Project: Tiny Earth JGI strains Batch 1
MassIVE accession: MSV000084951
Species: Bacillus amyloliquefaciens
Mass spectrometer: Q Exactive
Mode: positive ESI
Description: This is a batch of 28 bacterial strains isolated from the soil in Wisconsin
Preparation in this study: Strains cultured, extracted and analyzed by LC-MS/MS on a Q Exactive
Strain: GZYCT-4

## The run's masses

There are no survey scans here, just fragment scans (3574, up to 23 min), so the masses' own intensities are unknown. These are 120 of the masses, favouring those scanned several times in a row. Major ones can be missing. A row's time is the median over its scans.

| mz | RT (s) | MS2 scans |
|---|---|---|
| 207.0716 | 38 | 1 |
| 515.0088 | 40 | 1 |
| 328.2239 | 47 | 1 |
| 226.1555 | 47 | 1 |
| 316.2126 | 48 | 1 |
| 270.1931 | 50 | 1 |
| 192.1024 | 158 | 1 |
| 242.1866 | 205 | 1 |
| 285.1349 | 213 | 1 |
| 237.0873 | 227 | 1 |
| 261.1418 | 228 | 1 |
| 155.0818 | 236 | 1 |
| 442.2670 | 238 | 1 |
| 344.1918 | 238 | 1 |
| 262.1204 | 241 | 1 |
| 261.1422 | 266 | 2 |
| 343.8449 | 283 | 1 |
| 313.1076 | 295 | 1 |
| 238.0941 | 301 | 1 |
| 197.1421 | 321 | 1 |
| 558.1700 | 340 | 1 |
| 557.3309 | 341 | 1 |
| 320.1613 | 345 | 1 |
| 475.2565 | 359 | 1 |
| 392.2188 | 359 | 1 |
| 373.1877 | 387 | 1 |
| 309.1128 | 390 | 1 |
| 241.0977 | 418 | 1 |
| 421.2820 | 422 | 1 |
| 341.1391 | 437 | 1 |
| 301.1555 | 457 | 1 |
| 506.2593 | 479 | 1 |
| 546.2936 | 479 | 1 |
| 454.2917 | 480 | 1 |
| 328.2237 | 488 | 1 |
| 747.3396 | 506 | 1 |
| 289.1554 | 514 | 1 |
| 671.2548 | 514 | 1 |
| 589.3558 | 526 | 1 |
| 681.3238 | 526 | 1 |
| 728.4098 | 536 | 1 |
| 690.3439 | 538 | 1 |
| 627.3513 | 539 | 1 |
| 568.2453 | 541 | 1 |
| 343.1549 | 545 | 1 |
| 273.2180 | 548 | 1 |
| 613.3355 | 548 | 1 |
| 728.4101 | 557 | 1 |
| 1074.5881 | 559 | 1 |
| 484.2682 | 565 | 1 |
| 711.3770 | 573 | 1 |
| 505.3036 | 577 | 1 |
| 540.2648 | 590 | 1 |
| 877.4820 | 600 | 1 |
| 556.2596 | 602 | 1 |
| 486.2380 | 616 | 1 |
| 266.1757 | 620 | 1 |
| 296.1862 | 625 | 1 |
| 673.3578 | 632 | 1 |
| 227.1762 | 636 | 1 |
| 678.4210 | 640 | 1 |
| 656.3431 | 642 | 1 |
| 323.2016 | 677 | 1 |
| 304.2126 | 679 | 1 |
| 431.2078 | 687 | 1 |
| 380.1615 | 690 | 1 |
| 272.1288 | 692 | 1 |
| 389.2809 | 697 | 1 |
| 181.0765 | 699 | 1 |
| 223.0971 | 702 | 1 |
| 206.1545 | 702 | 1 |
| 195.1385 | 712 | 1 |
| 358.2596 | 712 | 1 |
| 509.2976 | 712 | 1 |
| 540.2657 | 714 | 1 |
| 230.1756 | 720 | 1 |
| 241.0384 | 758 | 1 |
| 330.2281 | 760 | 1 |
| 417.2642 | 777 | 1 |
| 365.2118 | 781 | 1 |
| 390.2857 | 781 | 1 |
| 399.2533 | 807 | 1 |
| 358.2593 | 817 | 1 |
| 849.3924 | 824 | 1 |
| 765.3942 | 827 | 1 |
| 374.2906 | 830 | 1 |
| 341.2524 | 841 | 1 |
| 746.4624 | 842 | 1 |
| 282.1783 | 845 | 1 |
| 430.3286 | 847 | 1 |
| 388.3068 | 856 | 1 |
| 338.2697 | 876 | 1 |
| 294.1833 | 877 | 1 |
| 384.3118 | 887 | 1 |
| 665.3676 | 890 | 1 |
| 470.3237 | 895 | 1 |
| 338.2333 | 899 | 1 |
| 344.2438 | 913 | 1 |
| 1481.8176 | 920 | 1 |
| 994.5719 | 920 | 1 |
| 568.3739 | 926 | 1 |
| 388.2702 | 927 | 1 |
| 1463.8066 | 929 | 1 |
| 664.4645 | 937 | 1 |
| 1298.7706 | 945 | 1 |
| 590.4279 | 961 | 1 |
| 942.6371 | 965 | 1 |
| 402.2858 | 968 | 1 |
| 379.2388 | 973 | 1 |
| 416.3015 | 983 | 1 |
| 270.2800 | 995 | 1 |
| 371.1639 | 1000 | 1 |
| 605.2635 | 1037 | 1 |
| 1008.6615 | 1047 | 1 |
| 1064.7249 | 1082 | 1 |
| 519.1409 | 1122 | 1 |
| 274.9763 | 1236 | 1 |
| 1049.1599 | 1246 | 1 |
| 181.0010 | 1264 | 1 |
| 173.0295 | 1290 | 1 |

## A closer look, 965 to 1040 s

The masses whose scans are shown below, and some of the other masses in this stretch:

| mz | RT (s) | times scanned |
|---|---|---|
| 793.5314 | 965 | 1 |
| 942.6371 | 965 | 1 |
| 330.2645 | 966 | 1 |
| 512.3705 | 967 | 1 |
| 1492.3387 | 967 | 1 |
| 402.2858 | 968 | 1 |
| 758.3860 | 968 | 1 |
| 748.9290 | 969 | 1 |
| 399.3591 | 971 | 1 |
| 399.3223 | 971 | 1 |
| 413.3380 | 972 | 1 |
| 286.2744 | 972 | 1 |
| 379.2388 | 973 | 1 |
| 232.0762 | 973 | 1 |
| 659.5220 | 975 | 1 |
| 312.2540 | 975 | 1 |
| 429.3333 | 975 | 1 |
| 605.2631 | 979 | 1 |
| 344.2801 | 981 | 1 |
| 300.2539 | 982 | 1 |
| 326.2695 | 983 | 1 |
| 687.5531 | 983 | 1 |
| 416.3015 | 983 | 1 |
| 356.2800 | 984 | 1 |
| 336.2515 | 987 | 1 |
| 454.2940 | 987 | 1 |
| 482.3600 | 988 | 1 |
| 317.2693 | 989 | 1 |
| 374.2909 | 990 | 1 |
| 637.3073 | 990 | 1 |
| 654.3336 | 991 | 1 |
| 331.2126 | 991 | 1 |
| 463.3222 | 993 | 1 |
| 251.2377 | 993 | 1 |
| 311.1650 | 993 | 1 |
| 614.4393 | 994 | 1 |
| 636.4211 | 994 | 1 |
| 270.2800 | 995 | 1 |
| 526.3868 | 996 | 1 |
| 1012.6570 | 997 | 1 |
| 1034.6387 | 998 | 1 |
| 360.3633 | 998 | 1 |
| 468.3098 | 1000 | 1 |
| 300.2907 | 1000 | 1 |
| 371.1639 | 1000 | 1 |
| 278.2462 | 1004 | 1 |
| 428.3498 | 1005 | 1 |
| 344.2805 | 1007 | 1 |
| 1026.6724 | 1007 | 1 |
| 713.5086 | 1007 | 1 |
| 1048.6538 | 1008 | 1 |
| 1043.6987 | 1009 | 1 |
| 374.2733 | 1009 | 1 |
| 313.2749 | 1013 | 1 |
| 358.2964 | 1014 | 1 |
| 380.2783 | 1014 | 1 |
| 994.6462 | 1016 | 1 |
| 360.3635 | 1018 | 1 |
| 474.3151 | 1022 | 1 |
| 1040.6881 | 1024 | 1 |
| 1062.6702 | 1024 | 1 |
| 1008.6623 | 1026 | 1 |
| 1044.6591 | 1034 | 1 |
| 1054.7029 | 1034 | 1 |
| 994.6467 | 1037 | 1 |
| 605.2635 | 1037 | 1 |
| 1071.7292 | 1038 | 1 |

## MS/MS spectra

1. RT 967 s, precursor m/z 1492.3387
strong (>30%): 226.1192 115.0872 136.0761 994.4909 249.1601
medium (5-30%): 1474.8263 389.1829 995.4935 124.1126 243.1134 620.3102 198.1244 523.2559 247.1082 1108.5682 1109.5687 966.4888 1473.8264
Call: Low-mass fragments fit 136.0761 C8H10NO+, 124.1126 C8H14N+, 115.0872 C5H11N2O+. Often a marker: 136.0761 (tyrosine immonium); isomers are possible.

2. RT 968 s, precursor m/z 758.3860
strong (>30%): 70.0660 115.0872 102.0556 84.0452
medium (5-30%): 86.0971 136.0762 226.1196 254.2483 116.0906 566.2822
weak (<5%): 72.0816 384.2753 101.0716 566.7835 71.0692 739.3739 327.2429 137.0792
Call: Low-mass fragments fit 136.0762 C8H10NO+, 115.0872 C5H11N2O+, 102.0556 C4H8NO2+, 86.0971 C5H12N+, 84.0452 C4H6NO+. Often a marker: 136.0762 (tyrosine immonium), 86.0971 (leucine or isoleucine immonium), 84.0452 (glutamate or glutamine fragment); isomers are possible.

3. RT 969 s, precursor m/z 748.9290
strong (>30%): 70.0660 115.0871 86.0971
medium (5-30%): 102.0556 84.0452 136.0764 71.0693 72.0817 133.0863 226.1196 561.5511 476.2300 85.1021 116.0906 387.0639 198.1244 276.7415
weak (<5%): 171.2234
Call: Low-mass fragments fit 136.0764 C8H10NO+, 133.0863 C6H13O3+, 115.0871 C5H11N2O+, 102.0556 C4H8NO2+, 86.0971 C5H12N+, 84.0452 C4H6NO+. Often a marker: 136.0764 (tyrosine immonium), 86.0971 (leucine or isoleucine immonium), 84.0452 (glutamate or glutamine fragment); isomers are possible.

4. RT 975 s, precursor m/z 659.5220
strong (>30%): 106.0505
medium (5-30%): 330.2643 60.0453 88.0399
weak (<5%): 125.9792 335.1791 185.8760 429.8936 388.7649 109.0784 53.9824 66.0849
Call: Likely formula C18H35NO4 ([2M+H]+, ion C36H71N2O8+). Another ion of the same compound would help confirm this.
Annotated peaks: 60.0453 C2H6NO+; 88.0399 C3H6NO2+; 106.0505 C3H8NO3+; 330.2643 C18H36NO4+

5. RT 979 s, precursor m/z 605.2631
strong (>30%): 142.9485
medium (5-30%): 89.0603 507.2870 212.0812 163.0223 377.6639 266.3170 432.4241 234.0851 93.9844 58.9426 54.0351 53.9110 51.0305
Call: Neutral losses: H3PO4 to 507.2870. Low-mass fragments fit 89.0603 C4H9O2+.

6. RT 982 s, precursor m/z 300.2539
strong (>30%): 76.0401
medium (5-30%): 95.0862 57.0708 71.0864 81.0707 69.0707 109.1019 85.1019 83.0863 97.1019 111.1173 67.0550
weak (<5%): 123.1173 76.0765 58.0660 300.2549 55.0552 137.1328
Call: Likely formula C17H33NO3 ([M+H]+, ion C17H34NO3+). Class: Carboxylic acids and derivatives.
Annotated peaks: 57.0708 C4H9+; 67.0550 C5H7+; 69.0707 C5H9+; 71.0864 C5H11+; 76.0401 C2H6NO2+; 81.0707 C6H9+; 83.0863 C6H11+; 85.1019 C6H13+; 95.0862 C7H11+; 97.1019 C7H13+; 109.1019 C8H13+; 111.1173 C8H15+; 123.1173 C9H15+; 300.2549 C17H34NO3+ precursor

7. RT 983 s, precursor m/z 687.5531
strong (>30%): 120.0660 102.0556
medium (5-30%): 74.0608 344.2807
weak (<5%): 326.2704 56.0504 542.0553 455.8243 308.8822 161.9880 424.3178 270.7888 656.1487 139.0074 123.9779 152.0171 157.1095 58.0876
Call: Likely formula C19H37NO4 ([2M+H]+, ion C38H75N2O8+). Class: Carboxylic acids and derivatives. Another ion of the same compound would help confirm this.
Annotated peaks: 74.0608 C3H8NO+; 102.0556 C4H8NO2+; 120.0660 C4H10NO3+; 344.2807 C19H38NO4+

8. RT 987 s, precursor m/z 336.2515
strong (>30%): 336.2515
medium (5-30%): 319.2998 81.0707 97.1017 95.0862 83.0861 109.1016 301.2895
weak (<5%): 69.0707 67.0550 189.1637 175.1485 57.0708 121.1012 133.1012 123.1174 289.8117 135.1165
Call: Low-mass fragments fit 133.1012 C10H13+, 123.1174 C9H15+, 121.1012 C9H13+, 109.1016 C8H13+, 97.1017 C7H13+, 95.0862 C7H11+, 83.0861 C6H11+, 81.0707 C6H9+.

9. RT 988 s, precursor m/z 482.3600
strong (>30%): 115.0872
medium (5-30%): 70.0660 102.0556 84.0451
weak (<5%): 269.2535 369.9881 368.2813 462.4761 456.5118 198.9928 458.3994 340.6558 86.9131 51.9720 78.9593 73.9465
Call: Best ion formula, uncertain: C26H48N3O5+.
Annotated peaks: 70.0660 C4H8N+; 84.0451 C4H6NO+; 102.0556 C4H8NO2+; 115.0872 C5H11N2O+

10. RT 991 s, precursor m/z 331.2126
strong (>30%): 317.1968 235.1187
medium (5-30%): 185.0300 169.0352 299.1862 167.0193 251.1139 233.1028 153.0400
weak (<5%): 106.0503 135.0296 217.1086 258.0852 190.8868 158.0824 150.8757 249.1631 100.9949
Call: Neutral losses: CH4O to 299.1862. Candidate ion formulas, none certain: C17H31O6+, score 0.66. If right, neutral C17H30O6, [M+H]+. Assuming C17H31O6+: assigned ions: 317.1968 C16H29O6+, 299.1862 C16H27O5+, 235.1187 C10H19O6+, 233.1028 C10H17O6+, 153.0400 C4H9O6+.

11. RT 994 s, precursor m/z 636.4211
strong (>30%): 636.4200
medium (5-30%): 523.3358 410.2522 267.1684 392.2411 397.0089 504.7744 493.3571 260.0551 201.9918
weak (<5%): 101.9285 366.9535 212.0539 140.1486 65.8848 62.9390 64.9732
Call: Likely formula C32H59N3O8 ([M+Na]+, ion C32H59N3NaO8+).
Annotated peaks: 212.0539 C7H11NNaO5+; 267.1684 C12H24N2NaO3+; 523.3358 C26H48N2NaO7+; 636.4200 C32H59N3NaO8+ precursor

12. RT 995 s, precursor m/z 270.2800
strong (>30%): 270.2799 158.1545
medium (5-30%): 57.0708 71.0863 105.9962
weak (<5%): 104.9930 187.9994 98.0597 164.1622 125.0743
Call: Likely formula C17H35NO ([M+H]+, ion C17H36NO+).
Candidates for C17H35NO [M+H]+, with the chance of each: N,N-bis(2-ethylhexyl)formamide, CCCCC(CC)CN(C=O)CC(CC)CCCC, p=0.28; N,N-dioctylformamide, CCCCCCCCN(C=O)CCCCCCCC, p=0.06; N-octylnonanamide, CCCCCCCCNC(=O)CCCCCCCC, p=0.04; none of these, p=0.62
Annotated peaks: 57.0708 C4H9+; 71.0863 C5H11+; 158.1545 C9H20NO+; 270.2799 C17H36NO+ precursor

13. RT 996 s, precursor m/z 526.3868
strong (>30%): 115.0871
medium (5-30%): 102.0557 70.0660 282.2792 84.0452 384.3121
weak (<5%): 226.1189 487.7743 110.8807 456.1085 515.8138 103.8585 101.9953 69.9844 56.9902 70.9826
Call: Likely formula C28H51N3O6 ([M+H]+, ion C28H52N3O6+).
Annotated peaks: 70.0660 C4H8N+; 84.0452 C4H6NO+; 102.0557 C4H8NO2+; 115.0871 C5H11N2O+; 226.1189 C10H16N3O3+; 384.3121 C22H42NO4+

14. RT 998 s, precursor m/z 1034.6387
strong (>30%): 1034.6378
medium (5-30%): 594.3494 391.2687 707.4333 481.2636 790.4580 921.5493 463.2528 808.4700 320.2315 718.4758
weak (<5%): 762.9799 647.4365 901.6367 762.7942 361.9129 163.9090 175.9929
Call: Likely formula C50H89N7O14 ([M+Na]+, ion C50H89N7NaO14+). Another ion of the same compound would help confirm this.
Annotated peaks: 921.5493 C47H77N4O14+; 1034.6378 C50H89N7NaO14+ precursor

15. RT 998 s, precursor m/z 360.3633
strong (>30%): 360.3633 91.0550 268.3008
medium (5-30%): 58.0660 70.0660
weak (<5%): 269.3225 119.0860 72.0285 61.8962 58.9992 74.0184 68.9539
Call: Cetalkonium, CCCCCCCCCCCCCCCC[N+](C)(C)Cc1ccccc1 or a close isomer (C25H46N, [M]+).
Annotated peaks: 58.0660 C3H8N+; 70.0660 C4H8N+; 91.0550 C7H7+; 268.3008 C18H38N+ (C7H8 lost); 360.3633 C25H46N+ precursor

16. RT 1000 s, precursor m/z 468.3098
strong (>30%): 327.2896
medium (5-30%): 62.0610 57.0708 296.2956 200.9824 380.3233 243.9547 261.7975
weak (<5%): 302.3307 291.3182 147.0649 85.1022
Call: Level 3: LPE 17:0 | C22H46NO7P | [M+H]+.
Annotated peaks: 57.0708 C4H9+; 62.0610 C2H8NO+; 85.1022 C6H13+; 147.0649 C6H11O4+; 296.2956 C19H38NO+; 327.2896 C20H39O3+

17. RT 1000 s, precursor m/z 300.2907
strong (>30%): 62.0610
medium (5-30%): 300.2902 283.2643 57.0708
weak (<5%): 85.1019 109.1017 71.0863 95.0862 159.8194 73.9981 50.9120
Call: Putatively Palmitoylethanolamide (C18H37NO2, [M+H]+): CCCCCCCCCCCCCCCC(=O)NCCO Chain, branch and double-bond positions are not determined.
Annotated peaks: 57.0708 C4H9+; 62.0610 C2H8NO+; 71.0863 C5H11+; 85.1019 C6H13+; 95.0862 C7H11+; 109.1017 C8H13+; 283.2643 C18H35O2+ (NH3 lost); 300.2902 C18H38NO2+ precursor

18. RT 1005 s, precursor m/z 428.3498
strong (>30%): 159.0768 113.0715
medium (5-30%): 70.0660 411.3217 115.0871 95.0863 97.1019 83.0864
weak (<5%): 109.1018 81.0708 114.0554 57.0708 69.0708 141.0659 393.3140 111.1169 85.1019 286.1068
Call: Likely formula C23H45N3O4 ([M+H]+, ion C23H46N3O4+). Class: Carboxylic acids and derivatives.
Annotated peaks: 70.0660 C4H8N+; 83.0864 C6H11+; 95.0863 C7H11+; 97.1019 C7H13+; 109.1018 C8H13+; 113.0715 C5H9N2O+; 115.0871 C5H11N2O+; 159.0768 C6H11N2O3+

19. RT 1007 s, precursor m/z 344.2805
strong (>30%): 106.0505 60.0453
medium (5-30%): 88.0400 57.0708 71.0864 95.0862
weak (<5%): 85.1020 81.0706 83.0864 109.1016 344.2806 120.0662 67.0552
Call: Level 2: Ser-C16:0 | C19H37NO4 | [M+H]+ | CCCCCCCCCCCCCCCC(=O)NC(CO)C(=O)O Chain, branch and double-bond positions are not determined.
Annotated peaks: 57.0708 C4H9+; 60.0453 C2H6NO+; 67.0552 C5H7+; 71.0864 C5H11+; 81.0706 C6H9+; 83.0864 C6H11+; 85.1020 C6H13+; 88.0400 C3H6NO2+; 95.0862 C7H11+; 106.0505 C3H8NO3+; 109.1016 C8H13+; 344.2806 C19H38NO4+ precursor

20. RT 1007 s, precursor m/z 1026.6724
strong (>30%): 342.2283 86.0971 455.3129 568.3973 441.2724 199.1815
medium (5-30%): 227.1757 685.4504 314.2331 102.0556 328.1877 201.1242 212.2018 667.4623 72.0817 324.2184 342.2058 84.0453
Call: Composition C51H92N7O14+; not identified further.
Annotated peaks: 72.0817 C4H10N+; 84.0453 C4H6NO+; 86.0971 C5H12N+; 102.0556 C4H8NO2+; 199.1815 C11H23N2O+; 201.1242 C9H17N2O3+; 212.2018 C13H26NO+; 227.1757 C12H23N2O2+; 314.2331 C17H32NO4+; 324.2184 C18H30NO4+; 328.1877 C15H26N3O5+; 342.2058 C17H24N7O+; 342.2283 C18H32NO5+; 455.3129 C24H43N2O6+; 568.3973 C30H54N3O7+; 667.4623 C30H63N6O10+

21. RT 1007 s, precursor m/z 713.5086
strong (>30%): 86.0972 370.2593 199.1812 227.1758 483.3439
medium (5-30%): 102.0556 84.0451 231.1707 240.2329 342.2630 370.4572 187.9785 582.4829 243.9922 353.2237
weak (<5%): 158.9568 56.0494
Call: Likely formula C37H68N4O9 ([M+H]+, ion C37H69N4O9+).
Candidates for C37H68N4O9 [M+H]+, with the chance of each: Gageotetrin C, CCC(C)CC(C)CCCCC(O)CC(=O)NC(CCC(=O)O)C(=O)NC(CC(C)C)C(=O)NC(CC(C)C)C(=O)NC(CC(C)C)C(=O)O, p=0.06; CCC(C)CC(C)CCCCCC(O)CC(=O)NC(CCC(=O)O)C(=O)NC(CC(C)C)C(=O)NC(CC(C)C)C(=O)NC(C(=O)O)C(C)C (in silico), p=0.04; CCC(C)CCCCCCCCC(O)CC(=O)NC(CCC(=O)O)C(=O)NC(CC(C)C)C(=O)NC(CC(C)C)C(=O)NC(C(=O)O)C(C)C (in silico), p=0.03; none of these, p=0.87
Annotated peaks: 56.0494 C3H6N+; 84.0451 C4H6NO+; 86.0972 C5H12N+; 102.0556 C4H8NO2+; 199.1812 C11H23N2O+; 227.1758 C12H23N2O2+; 231.1707 C11H23N2O3+; 240.2329 C15H30NO+; 353.2237 C22H29N2O2+; 370.2593 C20H36NO5+; 483.3439 C26H47N2O6+

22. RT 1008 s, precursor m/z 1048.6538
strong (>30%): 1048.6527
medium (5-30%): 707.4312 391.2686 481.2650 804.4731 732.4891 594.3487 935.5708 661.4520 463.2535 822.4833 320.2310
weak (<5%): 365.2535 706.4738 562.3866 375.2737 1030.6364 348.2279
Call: Tentatively CC(C)CCCCCCCC(O)CC(=O)NC(CCC(=O)O)C(=O)NC(CC(C)C)C(=O)NC(CC(C)C)C(=O)NC(C(=O)NC(CC(=O)O)C(=O)NC(CC(C)C)C(=O)NC(CC(C)C)C(=O)O)C(C)C or a related isomer (C51H91N7O14, [M+Na]+).
Annotated peaks: 320.2310 C13H30N5O4+; 348.2279 C17H31N3NaO3+; 365.2535 C17H34N4NaO3+; 1048.6527 C51H91N7NaO14+ precursor

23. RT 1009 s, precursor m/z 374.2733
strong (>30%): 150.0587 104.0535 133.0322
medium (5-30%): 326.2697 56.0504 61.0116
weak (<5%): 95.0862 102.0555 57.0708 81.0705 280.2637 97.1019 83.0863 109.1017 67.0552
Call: Likely formula C20H39NO3S ([M+H]+, ion C20H40NO3S+).
Annotated peaks: 56.0504 C3H6N+; 61.0116 C2H5S+; 104.0535 C4H10NS+; 133.0322 C5H9O2S+; 150.0587 C5H12NO2S+; 326.2697 C19H36NO3+ (CH4S lost)

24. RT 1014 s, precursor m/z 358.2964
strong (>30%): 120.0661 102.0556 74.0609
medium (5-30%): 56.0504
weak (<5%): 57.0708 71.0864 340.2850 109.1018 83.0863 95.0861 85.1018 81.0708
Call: [M+H]+ of Thr-C16:0 (C20H39NO4); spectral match. N(C(=O)CCCCCCCCCCCCCCC)C(C(=O)O)C(C)O The spectrum does not separate it from CCCCCCCCCCCCCCCC(=O)NC(CCO)C(=O)O.
Annotated peaks: 56.0504 C3H6N+; 57.0708 C4H9+; 71.0864 C5H11+; 74.0609 C3H8NO+; 81.0708 C6H9+; 83.0863 C6H11+; 85.1018 C6H13+; 95.0861 C7H11+; 102.0556 C4H8NO2+; 109.1018 C8H13+; 120.0661 C4H10NO3+; 340.2850 C20H38NO3+ (H2O lost)

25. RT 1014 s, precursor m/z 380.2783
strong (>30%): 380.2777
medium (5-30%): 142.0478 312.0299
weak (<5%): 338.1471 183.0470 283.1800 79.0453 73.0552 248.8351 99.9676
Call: Appears at about the same time as scan 24, and together they fit one molecule, C20H39NO4, as [M+H]+ there and [M+Na]+ here. So this ion is probably C20H39NNaO4+.

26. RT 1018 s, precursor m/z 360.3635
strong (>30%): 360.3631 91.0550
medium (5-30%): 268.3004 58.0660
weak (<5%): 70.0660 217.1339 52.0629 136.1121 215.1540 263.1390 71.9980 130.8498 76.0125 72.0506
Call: Cetalkonium, CCCCCCCCCCCCCCCC[N+](C)(C)Cc1ccccc1 or a close isomer (C25H46N, [M]+).
Annotated peaks: 58.0660 C3H8N+; 70.0660 C4H8N+; 91.0550 C7H7+; 268.3004 C18H38N+ (C7H8 lost); 360.3631 C25H46N+ precursor

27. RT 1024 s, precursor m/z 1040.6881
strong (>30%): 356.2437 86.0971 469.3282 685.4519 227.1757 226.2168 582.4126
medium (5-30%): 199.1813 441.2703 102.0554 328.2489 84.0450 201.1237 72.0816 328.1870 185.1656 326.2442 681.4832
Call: Composition C52H94N7O14+; not identified further.
Annotated peaks: 72.0816 C4H10N+; 84.0450 C4H6NO+; 86.0971 C5H12N+; 102.0554 C4H8NO2+; 185.1656 C10H21N2O+; 199.1813 C11H23N2O+; 201.1237 C9H17N2O3+; 226.2168 C14H28NO+; 227.1757 C12H23N2O2+; 328.2489 C18H34NO4+; 356.2437 C19H34NO5+; 441.2703 C20H41O10+; 469.3282 C25H45N2O6+; 582.4126 C31H56N3O7+

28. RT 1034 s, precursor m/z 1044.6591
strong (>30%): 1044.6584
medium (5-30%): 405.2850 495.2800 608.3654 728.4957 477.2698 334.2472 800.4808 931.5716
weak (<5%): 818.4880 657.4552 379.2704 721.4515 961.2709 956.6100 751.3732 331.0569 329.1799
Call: Tentatively [Ile4]Surfactin, CCC(C)C1NC(=O)C(CC(C)C)NC(=O)C(CC(C)C)NC(=O)C(CCC(=O)O)NC(=O)CC(CCCCCCCC(C)C)OC(=O)C(CC(C)C)NC(=O)C(CC(C)C)NC(=O)C(CC(=O)O)NC1=O or a related isomer (C52H91N7O13, [M+Na]+). Class: Peptidomimetics.
Annotated peaks: 751.3732 C32H54N7NaO12+•; 1044.6584 C52H91N7NaO13+ precursor

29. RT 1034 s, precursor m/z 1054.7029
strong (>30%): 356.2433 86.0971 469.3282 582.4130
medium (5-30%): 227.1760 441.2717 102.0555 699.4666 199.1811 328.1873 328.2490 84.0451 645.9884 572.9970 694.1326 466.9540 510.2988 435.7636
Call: Tentatively CCC(C)CCCCCCCCC(O)CC(=O)NC(CCC(=O)O)C(=O)NC(CC(C)C)C(=O)NC(CC(C)C)C(=O)NC(C(=O)NC(CC(=O)O)C(=O)NC(CC(C)C)C(=O)NC(CC(C)C)C(=O)O)C(C)C or a related isomer (C53H95N7O14, [M+H]+). Class: Carboxylic acids and derivatives. A better scan would help confirm this.
Candidates for C53H95N7O14 [M+H]+, with the chance of each: CCC(C)CCCCCCCCC(O)CC(=O)NC(CCC(=O)O)C(=O)NC(CC(C)C)C(=O)NC(CC(C)C)C(=O)NC(C(=O)NC(CC(=O)O)C(=O)NC(CC(C)C)C(=O)NC(CC(C)C)C(=O)O)C(C)C, p=0.15; CC(C)CCCCCCCCCC(O)CC(=O)NC(CCC(=O)O)C(=O)NC(CC(C)C)C(=O)NC(CC(C)C)C(=O)NC(C(=O)NC(CC(=O)O)C(=O)NC(CC(C)C)C(=O)NC(CC(C)C)C(=O)O)C(C)C, p=0.10; Gageostatin B, CCC(C)CC(C)CCCCCC(O)CC(=O)NC(CCC(=O)O)C(=O)NC(CC(C)C)C(=O)NC(CC(C)C)C(=O)NC(C(=O)NC(CC(=O)O)C(=O)NC(CC(C)C)C(=O)NC(CC(C)C)C(=O)O)C(C)C, p=0.04; none of these, p=0.71
Annotated peaks: 84.0451 C4H6NO+; 86.0971 C5H12N+; 102.0555 C4H8NO2+; 199.1811 C11H23N2O+; 227.1760 C12H23N2O2+; 328.1873 C15H26N3O5+; 328.2490 C18H34NO4+; 356.2433 C17H32N4O4+•; 469.3282 C25H45N2O6+; 582.4130 C31H56N3O7+

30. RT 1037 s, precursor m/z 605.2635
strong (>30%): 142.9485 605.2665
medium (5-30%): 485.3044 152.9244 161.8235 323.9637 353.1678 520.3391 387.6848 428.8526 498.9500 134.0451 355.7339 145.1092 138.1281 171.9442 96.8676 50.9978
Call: Low-mass fragments fit 145.1092 C5H13N4O+, 138.1281 C9H16N+.

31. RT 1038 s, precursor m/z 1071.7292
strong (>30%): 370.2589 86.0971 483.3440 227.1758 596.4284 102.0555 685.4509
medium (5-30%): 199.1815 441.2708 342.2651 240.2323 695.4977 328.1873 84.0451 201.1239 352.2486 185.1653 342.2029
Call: Comes out with scan 29, and together they fit one molecule, C53H95N7O14, as [M+H]+ there and [M+NH4]+ here. Tentatively CCC(C)CCCCCCCCC(O)CC(=O)NC(CCC(=O)O)C(=O)NC(CC(C)C)C(=O)NC(CC(C)C)C(=O)NC(C(=O)NC(CC(=O)O)C(=O)NC(CC(C)C)C(=O)NC(CC(C)C)C(=O)O)C(C)C or a related isomer (C53H95N7O14, [M+NH4]+).
Candidates for C53H95N7O14 [M+NH4]+, with the chance of each: CCC(C)CCCCCCCCC(O)CC(=O)NC(CCC(=O)O)C(=O)NC(CC(C)C)C(=O)NC(CC(C)C)C(=O)NC(C(=O)NC(CC(=O)O)C(=O)NC(CC(C)C)C(=O)NC(CC(C)C)C(=O)O)C(C)C, p=0.20; CC(C)CCCCCCCCCC(O)CC(=O)NC(CCC(=O)O)C(=O)NC(CC(C)C)C(=O)NC(CC(C)C)C(=O)NC(C(=O)NC(CC(=O)O)C(=O)NC(CC(C)C)C(=O)NC(CC(C)C)C(=O)O)C(C)C, p=0.10; Gageostatin B, CCC(C)CC(C)CCCCCC(O)CC(=O)NC(CCC(=O)O)C(=O)NC(CC(C)C)C(=O)NC(CC(C)C)C(=O)NC(C(=O)NC(CC(=O)O)C(=O)NC(CC(C)C)C(=O)NC(CC(C)C)C(=O)O)C(C)C, p=0.05; none of these, p=0.65
Annotated peaks: 84.0451 C4H6NO+; 86.0971 C5H12N+; 102.0555 C4H8NO2+; 185.1653 C10H21N2O+; 199.1815 C11H23N2O+; 201.1239 C9H17N2O3+; 227.1758 C12H23N2O2+; 240.2323 C15H30NO+; 328.1873 C15H26N3O5+; 342.2029 C16H28N3O5+; 342.2651 C19H36NO4+; 370.2589 C18H34N4O4+•; 441.2708 C20H41O10+; 483.3440 C26H47N2O6+; 596.4284 C32H58N3O7+

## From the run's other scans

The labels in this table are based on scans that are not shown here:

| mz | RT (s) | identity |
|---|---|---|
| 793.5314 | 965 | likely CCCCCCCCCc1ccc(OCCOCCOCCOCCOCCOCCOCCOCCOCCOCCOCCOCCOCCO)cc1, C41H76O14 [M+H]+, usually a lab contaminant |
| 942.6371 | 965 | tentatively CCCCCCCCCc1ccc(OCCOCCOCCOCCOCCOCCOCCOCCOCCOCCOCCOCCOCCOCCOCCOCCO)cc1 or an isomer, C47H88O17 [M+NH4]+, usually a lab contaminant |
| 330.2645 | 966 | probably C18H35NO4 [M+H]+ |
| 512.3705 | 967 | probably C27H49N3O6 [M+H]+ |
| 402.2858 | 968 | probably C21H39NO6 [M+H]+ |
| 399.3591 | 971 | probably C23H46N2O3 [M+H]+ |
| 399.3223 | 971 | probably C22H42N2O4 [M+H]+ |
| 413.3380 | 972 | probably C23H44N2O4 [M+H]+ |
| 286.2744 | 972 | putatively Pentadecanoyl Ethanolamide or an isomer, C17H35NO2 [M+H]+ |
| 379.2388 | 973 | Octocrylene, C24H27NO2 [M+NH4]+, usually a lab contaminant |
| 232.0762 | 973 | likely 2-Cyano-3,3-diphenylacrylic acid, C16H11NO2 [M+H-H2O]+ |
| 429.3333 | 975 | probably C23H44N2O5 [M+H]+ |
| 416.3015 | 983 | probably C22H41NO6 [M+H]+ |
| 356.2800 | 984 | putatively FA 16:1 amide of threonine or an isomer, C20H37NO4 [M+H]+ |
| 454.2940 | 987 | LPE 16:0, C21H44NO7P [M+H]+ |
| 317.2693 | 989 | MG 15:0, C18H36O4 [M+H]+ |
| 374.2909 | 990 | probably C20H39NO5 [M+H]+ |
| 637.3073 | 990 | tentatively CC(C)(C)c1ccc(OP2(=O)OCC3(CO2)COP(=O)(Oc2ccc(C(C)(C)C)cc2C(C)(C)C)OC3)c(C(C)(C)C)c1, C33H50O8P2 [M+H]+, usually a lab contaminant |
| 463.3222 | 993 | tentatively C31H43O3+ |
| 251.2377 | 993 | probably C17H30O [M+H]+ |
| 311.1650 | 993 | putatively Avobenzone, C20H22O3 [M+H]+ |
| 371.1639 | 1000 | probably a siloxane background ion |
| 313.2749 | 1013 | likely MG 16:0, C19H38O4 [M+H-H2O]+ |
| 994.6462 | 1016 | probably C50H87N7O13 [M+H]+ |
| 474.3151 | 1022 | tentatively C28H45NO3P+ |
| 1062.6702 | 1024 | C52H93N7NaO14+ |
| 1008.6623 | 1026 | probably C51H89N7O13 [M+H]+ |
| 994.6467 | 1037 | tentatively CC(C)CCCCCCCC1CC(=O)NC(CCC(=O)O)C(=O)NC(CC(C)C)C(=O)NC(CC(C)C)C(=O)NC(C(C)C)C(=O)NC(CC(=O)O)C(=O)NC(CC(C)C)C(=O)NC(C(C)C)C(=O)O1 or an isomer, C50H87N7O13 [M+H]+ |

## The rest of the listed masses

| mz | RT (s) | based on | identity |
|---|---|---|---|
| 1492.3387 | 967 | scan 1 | not assigned |
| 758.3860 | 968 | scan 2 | not assigned |
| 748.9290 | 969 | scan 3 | not assigned |
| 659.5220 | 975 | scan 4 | probably C18H35NO4 [2M+H]+ |
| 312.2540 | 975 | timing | probably [M+H-H2O]+ of the molecule that gives 659.5220 (C18H35NO4) |
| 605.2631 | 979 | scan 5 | not assigned |
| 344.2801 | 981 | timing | probably [M+H]+ of the molecule that gives 687.5531 (C19H37NO4) |
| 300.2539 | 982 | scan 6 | probably C17H33NO3 [M+H]+ |
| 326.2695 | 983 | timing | probably [M+H-H2O]+ of the molecule that gives 687.5531 (C19H37NO4) |
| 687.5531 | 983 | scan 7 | probably C19H37NO4 [2M+H]+ |
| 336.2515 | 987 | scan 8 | not assigned |
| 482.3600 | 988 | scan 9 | tentatively C26H48N3O5+ |
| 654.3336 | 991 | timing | probably [M+NH4]+ of the molecule that gives 637.3073 (C33H50O8P2), usually a lab contaminant |
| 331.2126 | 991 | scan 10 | not assigned |
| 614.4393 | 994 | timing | probably [M+H]+ of the molecule that gives 636.4211 (C32H59N3O8) |
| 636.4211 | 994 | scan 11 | probably C32H59N3O8 [M+Na]+ |
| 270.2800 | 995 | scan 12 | probably C17H35NO [M+H]+ |
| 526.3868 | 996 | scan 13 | probably C28H51N3O6 [M+H]+ |
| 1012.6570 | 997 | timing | probably [M+H]+ of the molecule that gives 1034.6387 (C50H89N7O14) |
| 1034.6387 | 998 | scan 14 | probably C50H89N7O14 [M+Na]+ |
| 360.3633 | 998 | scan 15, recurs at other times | Cetalkonium or an isomer, C25H46N [M]+, usually a lab contaminant (perhaps background, or a peak's tail) |
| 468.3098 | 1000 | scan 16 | LPE 17:0, C22H46NO7P [M+H]+ |
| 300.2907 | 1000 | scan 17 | putatively Palmitoylethanolamide or an isomer, C18H37NO2 [M+H]+ |
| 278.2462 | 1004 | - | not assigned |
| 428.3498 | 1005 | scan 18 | probably C23H45N3O4 [M+H]+ |
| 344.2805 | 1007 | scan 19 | putatively Ser-C16:0 or an isomer, C19H37NO4 [M+H]+ |
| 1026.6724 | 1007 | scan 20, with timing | probably [M+H]+ of the molecule that gives 1048.6538 (C51H91N7O14) |
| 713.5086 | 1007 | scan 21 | probably C37H68N4O9 [M+H]+ |
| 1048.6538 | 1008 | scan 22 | tentatively CC(C)CCCCCCCC(O)CC(=O)NC(CCC(=O)O)C(=O)NC(CC(C)C)C(=O)NC(CC(C)C)C(=O)NC(C(=O)NC(CC(=O)O)C(=O)NC(CC(C)C)C(=O)NC(CC(C)C)C(=O)O)C(C)C or an isomer, C51H91N7O14 [M+Na]+ |
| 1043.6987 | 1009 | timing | probably [M+NH4]+ of the molecule that gives 1048.6538 (C51H91N7O14) |
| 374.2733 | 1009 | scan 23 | probably C20H39NO3S [M+H]+ |
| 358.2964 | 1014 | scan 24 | putatively Thr-C16:0 or an isomer, C20H39NO4 [M+H]+ |
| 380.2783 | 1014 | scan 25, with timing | probably [M+Na]+ of the molecule that gives 358.2964 (putatively Thr-C16:0 or an isomer) |
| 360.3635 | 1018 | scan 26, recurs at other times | Cetalkonium or an isomer, C25H46N [M]+, usually a lab contaminant (perhaps background, or a peak's tail) |
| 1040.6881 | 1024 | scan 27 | C52H94N7O14+ |
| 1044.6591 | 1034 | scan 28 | tentatively [Ile4]Surfactin or an isomer, C52H91N7O13 [M+Na]+ |
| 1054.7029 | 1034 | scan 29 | tentatively CCC(C)CCCCCCCCC(O)CC(=O)NC(CCC(=O)O)C(=O)NC(CC(C)C)C(=O)NC(CC(C)C)C(=O)NC(C(=O)NC(CC(=O)O)C(=O)NC(CC(C)C)C(=O)NC(CC(C)C)C(=O)O)C(C)C or an isomer, C53H95N7O14 [M+H]+ |
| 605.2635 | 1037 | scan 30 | not assigned |
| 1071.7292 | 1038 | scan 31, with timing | probably [M+NH4]+ of the molecule that gives 1054.7029 (C53H95N7O14) |

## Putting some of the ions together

- At 975 s, 2 masses probably come from one molecule, C18H35NO4: 659.5220 [2M+H]+ and 312.2540 [M+H-H2O]+.
- At 983 s, 3 masses probably come from one molecule, C19H37NO4: 687.5531 [2M+H]+, 344.2801 [M+H]+ and 326.2695 [M+H-H2O]+.
- At 990 s, 2 masses probably come from one molecule, tentatively CC(C)(C)c1ccc(OP2(=O)OCC3(CO2)COP(=O)(Oc2ccc(C(C)(C)C)cc2C(C)(C)C)OC3)c(C(C)(C)C)c1 (C33H50O8P2), usually a lab contaminant: 637.3073 [M+H]+ and 654.3336 [M+NH4]+.
- At 994 s, 2 masses probably come from one molecule, C32H59N3O8: 636.4211 [M+Na]+ and 614.4393 [M+H]+.
- At 998 s, 2 masses probably come from one molecule, C50H89N7O14: 1034.6387 [M+Na]+ and 1012.6570 [M+H]+.
- At 1008 s, 3 masses probably come from one molecule, tentatively CC(C)CCCCCCCC(O)CC(=O)NC(CCC(=O)O)C(=O)NC(CC(C)C)C(=O)NC(CC(C)C)C(=O)NC(C(=O)NC(CC(=O)O)C(=O)NC(CC(C)C)C(=O)NC(CC(C)C)C(=O)O)C(C)C or an isomer (C51H91N7O14): 1048.6538 [M+Na]+, 1026.6724 [M+H]+ and 1043.6987 [M+NH4]+.
- At 1014 s, 2 masses probably come from one molecule, putatively Thr-C16:0 or an isomer (C20H39NO4): 358.2964 [M+H]+ and 380.2783 [M+Na]+.
- At 1034 s, 2 masses probably come from one molecule, tentatively CCC(C)CCCCCCCCC(O)CC(=O)NC(CCC(=O)O)C(=O)NC(CC(C)C)C(=O)NC(CC(C)C)C(=O)NC(C(=O)NC(CC(=O)O)C(=O)NC(CC(C)C)C(=O)NC(CC(C)C)C(=O)O)C(C)C or an isomer (C53H95N7O14): 1054.7029 [M+H]+ and 1071.7292 [M+NH4]+.